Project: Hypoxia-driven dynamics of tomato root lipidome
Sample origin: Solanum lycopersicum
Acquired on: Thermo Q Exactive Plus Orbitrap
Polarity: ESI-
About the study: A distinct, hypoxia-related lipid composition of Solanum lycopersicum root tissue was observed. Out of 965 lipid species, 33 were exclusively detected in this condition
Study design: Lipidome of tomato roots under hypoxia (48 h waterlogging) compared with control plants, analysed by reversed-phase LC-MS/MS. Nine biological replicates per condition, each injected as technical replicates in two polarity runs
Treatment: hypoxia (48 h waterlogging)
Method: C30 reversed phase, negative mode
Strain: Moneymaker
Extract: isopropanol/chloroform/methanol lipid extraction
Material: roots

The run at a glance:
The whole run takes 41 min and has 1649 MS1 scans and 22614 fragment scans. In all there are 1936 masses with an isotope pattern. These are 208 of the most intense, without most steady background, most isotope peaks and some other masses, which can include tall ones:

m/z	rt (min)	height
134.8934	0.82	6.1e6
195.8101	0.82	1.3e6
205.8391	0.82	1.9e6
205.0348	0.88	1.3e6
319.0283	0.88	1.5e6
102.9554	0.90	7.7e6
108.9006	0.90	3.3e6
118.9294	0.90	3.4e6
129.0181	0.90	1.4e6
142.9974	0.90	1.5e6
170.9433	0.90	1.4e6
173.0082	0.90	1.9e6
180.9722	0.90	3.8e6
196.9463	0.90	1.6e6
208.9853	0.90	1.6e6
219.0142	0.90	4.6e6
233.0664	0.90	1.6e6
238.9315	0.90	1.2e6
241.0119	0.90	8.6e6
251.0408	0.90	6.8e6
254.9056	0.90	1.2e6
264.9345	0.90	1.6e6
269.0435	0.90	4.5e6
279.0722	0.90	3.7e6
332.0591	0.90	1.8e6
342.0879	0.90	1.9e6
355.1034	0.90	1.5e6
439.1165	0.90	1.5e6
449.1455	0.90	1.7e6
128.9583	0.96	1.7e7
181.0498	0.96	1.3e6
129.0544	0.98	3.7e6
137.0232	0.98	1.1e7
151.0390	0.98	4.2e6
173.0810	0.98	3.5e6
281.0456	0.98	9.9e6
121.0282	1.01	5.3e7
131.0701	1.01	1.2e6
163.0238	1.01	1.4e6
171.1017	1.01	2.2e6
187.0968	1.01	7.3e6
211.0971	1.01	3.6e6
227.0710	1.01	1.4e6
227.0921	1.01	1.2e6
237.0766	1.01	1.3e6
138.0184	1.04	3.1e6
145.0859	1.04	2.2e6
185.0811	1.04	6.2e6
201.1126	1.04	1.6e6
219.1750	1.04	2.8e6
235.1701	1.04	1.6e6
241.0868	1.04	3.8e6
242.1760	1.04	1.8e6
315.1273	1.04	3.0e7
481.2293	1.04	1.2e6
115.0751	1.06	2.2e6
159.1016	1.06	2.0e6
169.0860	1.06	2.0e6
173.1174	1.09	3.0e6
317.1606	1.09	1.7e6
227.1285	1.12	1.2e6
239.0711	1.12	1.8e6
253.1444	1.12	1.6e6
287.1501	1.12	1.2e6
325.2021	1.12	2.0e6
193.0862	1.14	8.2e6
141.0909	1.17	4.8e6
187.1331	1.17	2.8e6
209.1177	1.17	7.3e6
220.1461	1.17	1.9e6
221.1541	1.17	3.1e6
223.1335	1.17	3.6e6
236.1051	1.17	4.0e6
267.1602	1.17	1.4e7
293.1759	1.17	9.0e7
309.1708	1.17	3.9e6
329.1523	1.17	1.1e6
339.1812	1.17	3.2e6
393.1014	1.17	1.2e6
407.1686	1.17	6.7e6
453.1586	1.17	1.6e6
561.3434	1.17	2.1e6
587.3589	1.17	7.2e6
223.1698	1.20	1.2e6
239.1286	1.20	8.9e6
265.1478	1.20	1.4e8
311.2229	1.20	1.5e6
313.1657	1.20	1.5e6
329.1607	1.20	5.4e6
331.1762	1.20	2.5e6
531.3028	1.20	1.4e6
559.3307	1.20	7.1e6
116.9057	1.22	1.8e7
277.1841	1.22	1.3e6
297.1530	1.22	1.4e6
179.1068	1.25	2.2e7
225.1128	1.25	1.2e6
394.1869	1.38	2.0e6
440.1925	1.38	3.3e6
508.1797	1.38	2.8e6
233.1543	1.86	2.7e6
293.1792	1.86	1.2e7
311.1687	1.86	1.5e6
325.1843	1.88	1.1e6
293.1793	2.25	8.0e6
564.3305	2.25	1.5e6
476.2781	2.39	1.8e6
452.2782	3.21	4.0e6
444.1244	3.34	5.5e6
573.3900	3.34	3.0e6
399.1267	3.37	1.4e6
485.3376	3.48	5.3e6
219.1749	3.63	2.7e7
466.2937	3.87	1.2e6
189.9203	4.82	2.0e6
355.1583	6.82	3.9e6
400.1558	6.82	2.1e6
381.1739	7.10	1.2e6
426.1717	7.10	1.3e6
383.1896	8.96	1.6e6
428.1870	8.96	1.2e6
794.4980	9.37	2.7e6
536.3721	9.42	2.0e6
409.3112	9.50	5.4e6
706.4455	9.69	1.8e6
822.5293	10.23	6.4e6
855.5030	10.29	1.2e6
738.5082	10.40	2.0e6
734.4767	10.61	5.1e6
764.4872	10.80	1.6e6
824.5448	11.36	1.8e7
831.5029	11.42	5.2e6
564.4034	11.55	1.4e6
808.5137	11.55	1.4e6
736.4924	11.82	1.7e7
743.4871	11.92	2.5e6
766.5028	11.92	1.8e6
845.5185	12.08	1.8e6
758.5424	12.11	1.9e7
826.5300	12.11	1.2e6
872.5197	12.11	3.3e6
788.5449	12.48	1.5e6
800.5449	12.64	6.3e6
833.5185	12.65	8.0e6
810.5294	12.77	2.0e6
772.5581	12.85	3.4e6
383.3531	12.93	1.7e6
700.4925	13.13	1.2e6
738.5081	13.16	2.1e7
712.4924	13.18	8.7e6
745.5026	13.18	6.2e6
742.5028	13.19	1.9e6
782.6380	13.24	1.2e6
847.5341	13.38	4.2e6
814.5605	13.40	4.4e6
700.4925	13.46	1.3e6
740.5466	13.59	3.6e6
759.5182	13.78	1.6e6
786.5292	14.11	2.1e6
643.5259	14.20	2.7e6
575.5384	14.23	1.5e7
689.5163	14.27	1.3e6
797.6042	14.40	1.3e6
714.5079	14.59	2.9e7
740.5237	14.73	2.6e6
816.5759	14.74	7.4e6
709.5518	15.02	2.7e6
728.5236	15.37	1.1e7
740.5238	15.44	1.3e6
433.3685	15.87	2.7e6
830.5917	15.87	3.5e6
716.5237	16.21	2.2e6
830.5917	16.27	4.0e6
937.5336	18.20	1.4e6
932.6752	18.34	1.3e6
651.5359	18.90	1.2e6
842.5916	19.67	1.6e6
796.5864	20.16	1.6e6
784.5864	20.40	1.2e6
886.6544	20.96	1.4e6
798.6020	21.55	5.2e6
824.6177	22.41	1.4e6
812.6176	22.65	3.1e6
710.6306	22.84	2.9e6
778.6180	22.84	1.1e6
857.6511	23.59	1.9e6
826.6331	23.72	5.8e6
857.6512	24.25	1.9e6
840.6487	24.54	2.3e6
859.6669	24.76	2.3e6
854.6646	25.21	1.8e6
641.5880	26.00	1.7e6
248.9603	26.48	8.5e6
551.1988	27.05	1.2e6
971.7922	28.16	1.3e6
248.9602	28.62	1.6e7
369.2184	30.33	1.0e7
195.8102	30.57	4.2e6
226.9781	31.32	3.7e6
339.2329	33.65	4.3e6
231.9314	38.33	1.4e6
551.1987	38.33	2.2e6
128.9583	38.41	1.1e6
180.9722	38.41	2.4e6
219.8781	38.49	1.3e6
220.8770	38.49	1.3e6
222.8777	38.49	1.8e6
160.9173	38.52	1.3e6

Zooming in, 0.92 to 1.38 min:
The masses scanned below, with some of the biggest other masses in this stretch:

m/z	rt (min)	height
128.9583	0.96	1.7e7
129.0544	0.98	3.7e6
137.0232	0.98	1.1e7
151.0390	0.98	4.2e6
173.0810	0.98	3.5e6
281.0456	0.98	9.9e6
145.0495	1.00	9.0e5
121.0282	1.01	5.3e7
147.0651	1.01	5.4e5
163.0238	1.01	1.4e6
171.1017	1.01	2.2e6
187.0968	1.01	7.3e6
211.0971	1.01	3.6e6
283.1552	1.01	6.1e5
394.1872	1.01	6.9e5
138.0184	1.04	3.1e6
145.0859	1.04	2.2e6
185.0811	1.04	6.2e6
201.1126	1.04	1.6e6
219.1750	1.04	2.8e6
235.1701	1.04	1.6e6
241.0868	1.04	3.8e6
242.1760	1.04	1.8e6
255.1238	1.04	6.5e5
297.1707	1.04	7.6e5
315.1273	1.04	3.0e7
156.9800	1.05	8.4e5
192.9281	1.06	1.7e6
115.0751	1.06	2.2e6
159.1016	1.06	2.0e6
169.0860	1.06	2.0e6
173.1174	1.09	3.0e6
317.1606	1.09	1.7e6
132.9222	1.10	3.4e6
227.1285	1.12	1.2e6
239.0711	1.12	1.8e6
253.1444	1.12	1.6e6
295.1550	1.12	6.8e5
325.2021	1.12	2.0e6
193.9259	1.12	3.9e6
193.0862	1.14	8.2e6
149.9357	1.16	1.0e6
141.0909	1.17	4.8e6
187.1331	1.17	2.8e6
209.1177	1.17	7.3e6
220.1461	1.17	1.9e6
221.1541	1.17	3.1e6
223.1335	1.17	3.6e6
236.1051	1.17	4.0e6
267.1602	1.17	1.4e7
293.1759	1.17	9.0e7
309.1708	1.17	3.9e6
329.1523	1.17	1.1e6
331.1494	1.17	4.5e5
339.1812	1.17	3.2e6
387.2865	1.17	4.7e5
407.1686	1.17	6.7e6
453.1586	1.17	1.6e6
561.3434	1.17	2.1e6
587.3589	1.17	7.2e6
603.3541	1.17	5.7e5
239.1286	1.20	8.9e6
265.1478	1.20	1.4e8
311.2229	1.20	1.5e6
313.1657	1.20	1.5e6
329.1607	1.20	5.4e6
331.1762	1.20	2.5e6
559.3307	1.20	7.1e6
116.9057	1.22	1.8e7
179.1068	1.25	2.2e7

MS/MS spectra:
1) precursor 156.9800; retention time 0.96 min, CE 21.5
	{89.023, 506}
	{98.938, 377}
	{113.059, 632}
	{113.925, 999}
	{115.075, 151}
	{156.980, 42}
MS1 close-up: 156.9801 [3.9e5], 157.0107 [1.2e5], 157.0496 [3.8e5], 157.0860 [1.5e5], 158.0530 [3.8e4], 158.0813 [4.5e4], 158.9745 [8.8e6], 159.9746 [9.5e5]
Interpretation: Reads as inorganic or metal-containing ion. A better scan would help confirm this. The spectrum may be mixed.

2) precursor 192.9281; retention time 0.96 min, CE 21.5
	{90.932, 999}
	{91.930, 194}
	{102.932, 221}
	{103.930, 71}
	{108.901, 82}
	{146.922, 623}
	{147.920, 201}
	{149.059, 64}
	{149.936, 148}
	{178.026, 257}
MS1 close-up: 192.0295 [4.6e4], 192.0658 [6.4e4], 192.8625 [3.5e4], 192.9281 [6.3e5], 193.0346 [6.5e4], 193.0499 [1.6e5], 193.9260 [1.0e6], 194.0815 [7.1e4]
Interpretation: Reads as inorganic or metal-containing ion.

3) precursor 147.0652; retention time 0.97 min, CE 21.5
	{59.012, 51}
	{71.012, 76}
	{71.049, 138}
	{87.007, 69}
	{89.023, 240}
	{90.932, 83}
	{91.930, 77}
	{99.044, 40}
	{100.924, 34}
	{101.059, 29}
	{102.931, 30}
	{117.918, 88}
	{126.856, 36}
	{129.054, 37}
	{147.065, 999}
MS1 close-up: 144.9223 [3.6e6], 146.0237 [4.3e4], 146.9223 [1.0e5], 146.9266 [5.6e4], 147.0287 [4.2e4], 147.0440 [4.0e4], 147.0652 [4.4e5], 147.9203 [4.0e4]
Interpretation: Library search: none. No confident formula. Losses from the precursor: H2O to 129.054, CH2O2 to 101.059.

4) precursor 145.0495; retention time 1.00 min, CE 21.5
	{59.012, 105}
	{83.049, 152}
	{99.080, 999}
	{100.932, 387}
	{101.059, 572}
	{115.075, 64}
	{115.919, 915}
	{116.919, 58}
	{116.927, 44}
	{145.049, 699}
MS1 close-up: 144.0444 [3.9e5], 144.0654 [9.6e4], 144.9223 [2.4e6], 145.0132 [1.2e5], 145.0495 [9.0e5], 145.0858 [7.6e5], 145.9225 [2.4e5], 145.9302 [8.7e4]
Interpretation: Reads as inorganic or metal-containing ion. A better scan would help confirm this. The spectrum may be mixed.

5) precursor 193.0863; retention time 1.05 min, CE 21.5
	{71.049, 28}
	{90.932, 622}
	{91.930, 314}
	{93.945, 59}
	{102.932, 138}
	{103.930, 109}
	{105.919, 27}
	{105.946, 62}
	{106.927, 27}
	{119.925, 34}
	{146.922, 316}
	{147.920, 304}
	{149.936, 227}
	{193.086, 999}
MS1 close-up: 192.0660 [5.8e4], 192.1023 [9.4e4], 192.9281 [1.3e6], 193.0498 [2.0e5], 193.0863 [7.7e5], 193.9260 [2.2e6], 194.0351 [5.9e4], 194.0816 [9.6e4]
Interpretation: Reads as inorganic or metal-containing ion. The spectrum may be mixed.

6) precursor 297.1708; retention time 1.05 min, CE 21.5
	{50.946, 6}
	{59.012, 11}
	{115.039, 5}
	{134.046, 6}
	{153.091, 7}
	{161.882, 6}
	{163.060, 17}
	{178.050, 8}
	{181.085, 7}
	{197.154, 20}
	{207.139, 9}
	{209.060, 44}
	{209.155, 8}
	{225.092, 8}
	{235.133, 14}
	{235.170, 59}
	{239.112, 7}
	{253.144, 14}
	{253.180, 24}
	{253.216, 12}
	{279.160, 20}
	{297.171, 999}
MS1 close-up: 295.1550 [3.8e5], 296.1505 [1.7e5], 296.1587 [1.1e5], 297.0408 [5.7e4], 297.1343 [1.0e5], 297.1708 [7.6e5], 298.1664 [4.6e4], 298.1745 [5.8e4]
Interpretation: C16H25O5-; most likely C16H26O5 as [M-H]-. No structure assigned.
Annotated peaks:
115.039 C5H7O3-
153.091 C9H13O2-
163.060 C6H11O5-
197.154 C12H21O2-
207.139 C13H19O2-
209.155 C13H21O2-
235.133 C14H19O3-
235.170 C15H23O2-
253.144 C14H21O4-
253.180 C15H25O3-
279.160 C16H23O4-
297.171 precursor

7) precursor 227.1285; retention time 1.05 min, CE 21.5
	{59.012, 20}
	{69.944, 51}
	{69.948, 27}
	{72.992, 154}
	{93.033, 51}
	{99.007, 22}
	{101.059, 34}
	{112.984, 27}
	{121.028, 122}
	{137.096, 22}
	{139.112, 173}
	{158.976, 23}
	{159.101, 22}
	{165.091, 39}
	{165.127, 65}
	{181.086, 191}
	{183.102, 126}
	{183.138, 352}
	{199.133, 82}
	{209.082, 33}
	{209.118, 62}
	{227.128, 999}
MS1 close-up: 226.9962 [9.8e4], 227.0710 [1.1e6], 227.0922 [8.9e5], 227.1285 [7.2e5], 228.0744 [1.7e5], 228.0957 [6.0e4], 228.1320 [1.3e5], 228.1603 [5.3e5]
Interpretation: C12H19O4-; most likely C12H20O4 as [M-H]-. No structure assigned.
Annotated peaks:
181.086 C10H13O3-
183.102 C10H15O3-
183.138 C11H19O2-
199.133 C11H19O3-
209.118 C12H17O3-
227.128 precursor

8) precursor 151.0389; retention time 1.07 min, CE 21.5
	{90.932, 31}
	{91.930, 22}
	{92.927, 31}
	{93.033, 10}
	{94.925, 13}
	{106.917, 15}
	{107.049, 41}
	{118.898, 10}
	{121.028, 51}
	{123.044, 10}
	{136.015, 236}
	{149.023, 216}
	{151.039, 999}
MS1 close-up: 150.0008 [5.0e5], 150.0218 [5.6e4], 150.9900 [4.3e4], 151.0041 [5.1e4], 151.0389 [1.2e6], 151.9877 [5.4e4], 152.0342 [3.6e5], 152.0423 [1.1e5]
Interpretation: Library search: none. No confident formula. Losses from the precursor: CH2O to 121.028, CO2 to 107.049.

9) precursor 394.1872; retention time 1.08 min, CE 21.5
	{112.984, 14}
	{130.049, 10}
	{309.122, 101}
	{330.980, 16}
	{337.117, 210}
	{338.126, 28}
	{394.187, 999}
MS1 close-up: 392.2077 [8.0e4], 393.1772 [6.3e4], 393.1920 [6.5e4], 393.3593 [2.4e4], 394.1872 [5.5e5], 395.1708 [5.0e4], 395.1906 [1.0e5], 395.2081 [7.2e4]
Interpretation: Ion formula probably C20H28NO7-. A better scan would help confirm this.
Annotated peaks:
309.122 C15H19NO6-•
337.117 C16H19NO7-•
394.187 precursor

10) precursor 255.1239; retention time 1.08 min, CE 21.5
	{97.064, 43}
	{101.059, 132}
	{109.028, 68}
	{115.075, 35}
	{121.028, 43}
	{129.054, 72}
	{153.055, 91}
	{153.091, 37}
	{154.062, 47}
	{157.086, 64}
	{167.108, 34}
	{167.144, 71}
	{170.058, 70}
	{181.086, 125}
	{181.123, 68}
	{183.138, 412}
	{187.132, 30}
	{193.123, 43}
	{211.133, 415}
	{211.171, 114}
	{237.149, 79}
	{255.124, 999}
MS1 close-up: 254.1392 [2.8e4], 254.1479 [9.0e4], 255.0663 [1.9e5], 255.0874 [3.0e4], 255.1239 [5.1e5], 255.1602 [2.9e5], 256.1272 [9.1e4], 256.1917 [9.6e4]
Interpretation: The ion is C13H19O5-.
Annotated peaks:
121.028 C7H5O2-
167.108 C10H15O2-
167.144 C11H19O-
170.058 C8H10O4-•
181.086 C10H13O3-
181.123 C11H17O2-
183.138 C11H19O2-
193.123 C12H17O2-
211.133 C12H19O3-
255.124 precursor

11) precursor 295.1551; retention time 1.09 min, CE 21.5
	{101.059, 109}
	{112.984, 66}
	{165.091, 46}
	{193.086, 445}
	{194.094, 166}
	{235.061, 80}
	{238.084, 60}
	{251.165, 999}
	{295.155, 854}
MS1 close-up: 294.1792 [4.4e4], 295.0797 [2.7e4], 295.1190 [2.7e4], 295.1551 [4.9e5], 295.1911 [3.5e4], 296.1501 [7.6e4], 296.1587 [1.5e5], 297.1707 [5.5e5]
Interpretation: C16H23O5-; most likely C16H24O5 as [M-H]-. No structure assigned.
Annotated peaks:
165.091 C10H13O2-
193.086 C11H13O3-
251.165 C15H23O3-
295.155 precursor
Candidates for C16H24O5 [M-H]-, with the chance of each:
CC(C)C1OC(=O)C2C1C1CCC2(OC(=O)C(C)(C)C)O1, p=7%
CC(C)CCC(=O)C1(O)CC(=O)C(C(=O)CC(C)C)=C1O, p=5%
CC1=C(O)C(O)(CC(C)C)C(=O)C(C(=O)CC(C)C)=C1O (in silico), p=4%
CC(C)CCC1=C(O)C(O)C(=O)C(C(=O)CC(C)C)=C1O, p=3%
not listed, p=81%

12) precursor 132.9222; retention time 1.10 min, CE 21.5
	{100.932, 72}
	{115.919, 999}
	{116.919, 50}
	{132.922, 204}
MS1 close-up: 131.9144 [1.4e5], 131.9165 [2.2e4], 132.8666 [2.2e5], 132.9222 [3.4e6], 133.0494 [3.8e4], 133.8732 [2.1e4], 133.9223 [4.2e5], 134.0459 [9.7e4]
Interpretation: Reads as inorganic or metal-containing ion. A better scan would help confirm this.

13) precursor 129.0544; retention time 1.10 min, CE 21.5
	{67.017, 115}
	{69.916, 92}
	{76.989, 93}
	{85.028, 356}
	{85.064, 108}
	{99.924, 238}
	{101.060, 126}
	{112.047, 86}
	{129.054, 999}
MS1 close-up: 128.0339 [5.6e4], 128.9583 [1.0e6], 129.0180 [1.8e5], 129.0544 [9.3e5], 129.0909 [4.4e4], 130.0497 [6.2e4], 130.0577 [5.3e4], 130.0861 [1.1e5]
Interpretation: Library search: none. No confident formula. Losses from the precursor: CO to 101.060, CO2 to 85.064. The spectrum may be mixed.

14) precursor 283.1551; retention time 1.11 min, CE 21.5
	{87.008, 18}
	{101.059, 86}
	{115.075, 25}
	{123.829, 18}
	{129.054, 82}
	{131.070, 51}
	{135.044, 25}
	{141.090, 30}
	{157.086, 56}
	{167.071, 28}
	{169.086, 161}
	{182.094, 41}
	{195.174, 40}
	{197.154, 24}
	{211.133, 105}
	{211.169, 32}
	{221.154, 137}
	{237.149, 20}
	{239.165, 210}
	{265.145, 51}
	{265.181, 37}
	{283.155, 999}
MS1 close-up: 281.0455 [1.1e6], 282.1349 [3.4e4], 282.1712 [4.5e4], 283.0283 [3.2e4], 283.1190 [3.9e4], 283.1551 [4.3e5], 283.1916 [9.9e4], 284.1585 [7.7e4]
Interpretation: The ion is C15H23O5-.
Annotated peaks:
157.086 C8H13O3-
167.071 C9H11O3-
169.086 C9H13O3-
182.094 C10H14O3-•
195.174 C13H23O-
197.154 C12H21O2-
221.154 C14H21O2-
237.149 C14H21O3-
239.165 C14H23O3-
265.145 C15H21O4-
283.155 precursor

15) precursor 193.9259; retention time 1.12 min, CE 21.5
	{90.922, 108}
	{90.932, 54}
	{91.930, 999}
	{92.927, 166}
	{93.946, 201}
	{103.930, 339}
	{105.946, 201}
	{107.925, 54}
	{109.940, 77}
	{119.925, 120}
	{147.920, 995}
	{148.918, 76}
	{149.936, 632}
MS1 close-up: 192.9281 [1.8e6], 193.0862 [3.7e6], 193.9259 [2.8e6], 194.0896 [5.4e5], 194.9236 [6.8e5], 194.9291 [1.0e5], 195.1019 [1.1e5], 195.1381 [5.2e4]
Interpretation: Reads as inorganic or metal-containing ion.

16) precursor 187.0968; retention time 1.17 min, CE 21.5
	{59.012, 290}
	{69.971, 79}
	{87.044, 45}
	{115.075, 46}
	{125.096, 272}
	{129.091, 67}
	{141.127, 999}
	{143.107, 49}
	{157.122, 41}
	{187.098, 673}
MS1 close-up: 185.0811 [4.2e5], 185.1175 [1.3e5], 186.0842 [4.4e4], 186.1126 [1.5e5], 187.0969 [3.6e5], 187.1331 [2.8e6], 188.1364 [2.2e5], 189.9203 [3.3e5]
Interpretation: Ion formula probably C9H15O4-. The spectrum may be mixed.

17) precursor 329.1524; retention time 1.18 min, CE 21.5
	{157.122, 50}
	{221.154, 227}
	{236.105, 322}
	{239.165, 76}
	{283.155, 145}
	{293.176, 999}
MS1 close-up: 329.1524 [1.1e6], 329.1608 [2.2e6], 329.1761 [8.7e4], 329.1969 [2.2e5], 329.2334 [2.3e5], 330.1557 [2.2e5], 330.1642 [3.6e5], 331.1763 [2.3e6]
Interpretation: C17H26ClO4-; most likely C17H26O4 as [M+Cl]-. No structure assigned. The spectrum may be mixed.
Annotated peaks:
157.122 C9H17O2-
221.154 C14H21O2-
239.165 C14H23O3-
293.176 C17H25O4-

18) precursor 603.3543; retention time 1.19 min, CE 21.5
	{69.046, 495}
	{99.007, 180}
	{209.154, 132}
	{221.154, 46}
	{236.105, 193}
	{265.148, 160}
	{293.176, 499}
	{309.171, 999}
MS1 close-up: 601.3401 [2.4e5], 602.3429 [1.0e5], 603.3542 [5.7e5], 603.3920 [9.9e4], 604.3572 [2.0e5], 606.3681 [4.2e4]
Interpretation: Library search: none. No confident formula.

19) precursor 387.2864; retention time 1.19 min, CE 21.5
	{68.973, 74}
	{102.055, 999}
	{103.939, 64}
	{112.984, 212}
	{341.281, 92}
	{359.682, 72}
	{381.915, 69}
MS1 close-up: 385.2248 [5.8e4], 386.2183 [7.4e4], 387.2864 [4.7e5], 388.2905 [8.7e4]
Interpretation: Ion formula probably C20H39N2O5-.

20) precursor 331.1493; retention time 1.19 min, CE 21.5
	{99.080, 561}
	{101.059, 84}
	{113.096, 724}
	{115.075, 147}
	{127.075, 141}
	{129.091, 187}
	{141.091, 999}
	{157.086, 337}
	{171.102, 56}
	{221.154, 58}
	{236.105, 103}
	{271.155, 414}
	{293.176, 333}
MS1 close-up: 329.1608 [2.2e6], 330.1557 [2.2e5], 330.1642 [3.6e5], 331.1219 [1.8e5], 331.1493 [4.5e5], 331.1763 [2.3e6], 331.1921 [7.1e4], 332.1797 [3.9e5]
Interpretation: Ion formula probably C17H26ClO4-. The selected precursor is its M+2 isotope peak. The spectrum may be mixed.

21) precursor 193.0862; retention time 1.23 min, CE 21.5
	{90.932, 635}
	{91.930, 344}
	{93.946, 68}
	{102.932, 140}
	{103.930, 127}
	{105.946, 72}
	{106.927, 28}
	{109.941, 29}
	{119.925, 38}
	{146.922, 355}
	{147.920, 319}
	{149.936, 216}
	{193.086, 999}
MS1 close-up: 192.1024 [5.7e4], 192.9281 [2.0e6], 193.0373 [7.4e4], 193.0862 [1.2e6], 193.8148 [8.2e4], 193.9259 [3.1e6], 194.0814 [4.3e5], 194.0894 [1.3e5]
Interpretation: Reads as inorganic or metal-containing ion. The spectrum may be mixed.

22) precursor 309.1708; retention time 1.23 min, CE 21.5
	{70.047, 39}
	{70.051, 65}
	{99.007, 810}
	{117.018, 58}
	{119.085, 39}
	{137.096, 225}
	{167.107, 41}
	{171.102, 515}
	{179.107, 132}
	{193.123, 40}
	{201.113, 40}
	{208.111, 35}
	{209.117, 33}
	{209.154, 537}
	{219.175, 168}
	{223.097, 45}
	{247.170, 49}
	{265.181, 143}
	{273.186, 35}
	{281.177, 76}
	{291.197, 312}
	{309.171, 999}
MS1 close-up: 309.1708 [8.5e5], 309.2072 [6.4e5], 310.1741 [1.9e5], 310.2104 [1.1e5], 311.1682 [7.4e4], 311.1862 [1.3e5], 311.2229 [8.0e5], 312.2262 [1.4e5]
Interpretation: C17H25O5-; most likely C17H26O5 as [M-H]-. No structure assigned. A better scan would help confirm this.
Annotated peaks:
167.107 C10H15O2-
171.102 C9H15O3-
179.107 C11H15O2-
193.123 C12H17O2-
201.113 C10H17O4-
209.117 C12H17O3-
209.154 C13H21O2-
219.175 C15H23O-
223.097 C12H15O4-
247.170 C16H23O2-
265.181 C16H25O3-
281.177 C16H25O4-
309.171 precursor

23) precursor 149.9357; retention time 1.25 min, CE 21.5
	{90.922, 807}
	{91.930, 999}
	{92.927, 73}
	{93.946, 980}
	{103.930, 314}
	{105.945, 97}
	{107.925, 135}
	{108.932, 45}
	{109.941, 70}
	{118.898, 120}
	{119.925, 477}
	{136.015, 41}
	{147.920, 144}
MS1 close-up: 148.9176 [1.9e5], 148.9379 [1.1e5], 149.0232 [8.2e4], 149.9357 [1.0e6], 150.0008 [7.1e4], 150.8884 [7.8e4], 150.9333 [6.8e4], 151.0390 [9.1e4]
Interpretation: Reads as inorganic or metal-containing ion.

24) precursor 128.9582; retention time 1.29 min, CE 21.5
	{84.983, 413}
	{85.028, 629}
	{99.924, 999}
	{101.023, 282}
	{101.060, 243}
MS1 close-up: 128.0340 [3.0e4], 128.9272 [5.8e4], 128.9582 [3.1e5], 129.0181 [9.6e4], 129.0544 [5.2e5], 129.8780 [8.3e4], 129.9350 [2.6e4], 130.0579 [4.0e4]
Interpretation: Reads as inorganic or metal-containing ion. A better scan would help confirm this. The spectrum may be mixed.

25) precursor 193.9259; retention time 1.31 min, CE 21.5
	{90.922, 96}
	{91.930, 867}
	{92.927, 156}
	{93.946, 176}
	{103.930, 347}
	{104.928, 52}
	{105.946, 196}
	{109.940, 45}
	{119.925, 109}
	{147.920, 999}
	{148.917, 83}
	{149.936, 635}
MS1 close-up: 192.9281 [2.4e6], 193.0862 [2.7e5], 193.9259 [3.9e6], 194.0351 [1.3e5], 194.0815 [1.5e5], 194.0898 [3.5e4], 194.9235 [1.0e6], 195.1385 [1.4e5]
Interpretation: Reads as inorganic or metal-containing ion.

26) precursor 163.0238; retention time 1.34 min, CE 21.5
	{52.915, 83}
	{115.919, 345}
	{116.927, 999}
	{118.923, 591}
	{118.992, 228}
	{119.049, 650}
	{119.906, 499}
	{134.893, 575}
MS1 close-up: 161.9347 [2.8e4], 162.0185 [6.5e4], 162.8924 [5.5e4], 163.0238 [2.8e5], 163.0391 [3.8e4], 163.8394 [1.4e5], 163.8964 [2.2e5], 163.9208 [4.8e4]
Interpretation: Reads as inorganic or metal-containing ion.

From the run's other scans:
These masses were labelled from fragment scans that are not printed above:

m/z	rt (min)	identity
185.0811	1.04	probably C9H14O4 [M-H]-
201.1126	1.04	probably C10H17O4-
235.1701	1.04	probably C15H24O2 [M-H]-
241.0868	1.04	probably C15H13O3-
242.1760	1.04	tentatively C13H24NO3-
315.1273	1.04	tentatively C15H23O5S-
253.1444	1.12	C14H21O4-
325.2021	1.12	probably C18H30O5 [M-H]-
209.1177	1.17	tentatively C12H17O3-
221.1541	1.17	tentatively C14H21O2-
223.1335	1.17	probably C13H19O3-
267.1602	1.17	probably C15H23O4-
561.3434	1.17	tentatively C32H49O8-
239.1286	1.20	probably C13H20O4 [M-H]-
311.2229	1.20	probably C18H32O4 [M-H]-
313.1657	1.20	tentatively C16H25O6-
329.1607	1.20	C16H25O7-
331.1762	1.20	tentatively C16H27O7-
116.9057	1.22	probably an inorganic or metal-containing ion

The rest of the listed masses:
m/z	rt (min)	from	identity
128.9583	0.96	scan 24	probably an inorganic or metal-containing ion
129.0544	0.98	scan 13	no label
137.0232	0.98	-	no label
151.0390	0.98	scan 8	no label
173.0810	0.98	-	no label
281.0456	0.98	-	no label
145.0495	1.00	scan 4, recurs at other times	probably an inorganic or metal-containing ion (perhaps background, or a peak's tail)
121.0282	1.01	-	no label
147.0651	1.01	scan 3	no label
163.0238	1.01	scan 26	probably an inorganic or metal-containing ion
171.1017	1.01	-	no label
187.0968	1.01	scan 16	tentatively C9H15O4- (the spectrum may be mixed)
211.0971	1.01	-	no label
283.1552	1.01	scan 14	C15H23O5-
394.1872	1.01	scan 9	tentatively C20H28NO7-
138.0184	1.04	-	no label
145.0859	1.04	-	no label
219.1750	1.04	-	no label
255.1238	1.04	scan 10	C13H19O5-
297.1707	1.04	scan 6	probably C16H26O5 [M-H]-
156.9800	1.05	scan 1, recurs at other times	probably an inorganic or metal-containing ion (perhaps background, or a peak's tail)
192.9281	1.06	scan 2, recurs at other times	probably an inorganic or metal-containing ion (perhaps background, or a peak's tail)
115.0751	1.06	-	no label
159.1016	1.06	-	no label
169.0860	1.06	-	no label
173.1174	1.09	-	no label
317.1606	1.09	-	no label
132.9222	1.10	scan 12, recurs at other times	probably an inorganic or metal-containing ion (perhaps background, or a peak's tail)
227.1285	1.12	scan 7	probably C12H20O4 [M-H]-
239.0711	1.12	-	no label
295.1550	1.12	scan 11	probably C16H24O5 [M-H]-
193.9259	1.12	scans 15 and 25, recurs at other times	probably an inorganic or metal-containing ion (perhaps background, or a peak's tail)
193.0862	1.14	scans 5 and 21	probably an inorganic or metal-containing ion
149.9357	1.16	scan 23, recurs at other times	probably an inorganic or metal-containing ion (perhaps background, or a peak's tail)
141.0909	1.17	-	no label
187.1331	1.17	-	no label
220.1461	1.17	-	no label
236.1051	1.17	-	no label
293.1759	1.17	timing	probably [M-H]- of the molecule that gives 329.1523 (C17H26O4)
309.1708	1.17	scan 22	probably C17H26O5 [M-H]-
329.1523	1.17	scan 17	probably C17H26O4 [M+Cl]- (the spectrum may be mixed)
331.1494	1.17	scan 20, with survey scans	probably an isotope peak of 329.1523
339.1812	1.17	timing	probably [M+HCOO]- of the molecule that gives 329.1523 (C17H26O4)
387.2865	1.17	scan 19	tentatively C20H39N2O5-
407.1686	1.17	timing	probably [M+CF3COO]- of the molecule that gives 329.1523 (C17H26O4)
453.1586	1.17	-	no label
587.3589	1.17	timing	probably [2M-H]- of the molecule that gives 329.1523 (C17H26O4)
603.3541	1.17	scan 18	no label
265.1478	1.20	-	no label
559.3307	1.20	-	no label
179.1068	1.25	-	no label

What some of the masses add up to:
- At 1.17 min, 5 masses probably come from one molecule, C17H26O4: 329.1523 [M+Cl]-, 293.1759 [M-H]-, 339.1812 [M+HCOO]-, 407.1686 [M+CF3COO]- and 587.3589 [2M-H]-.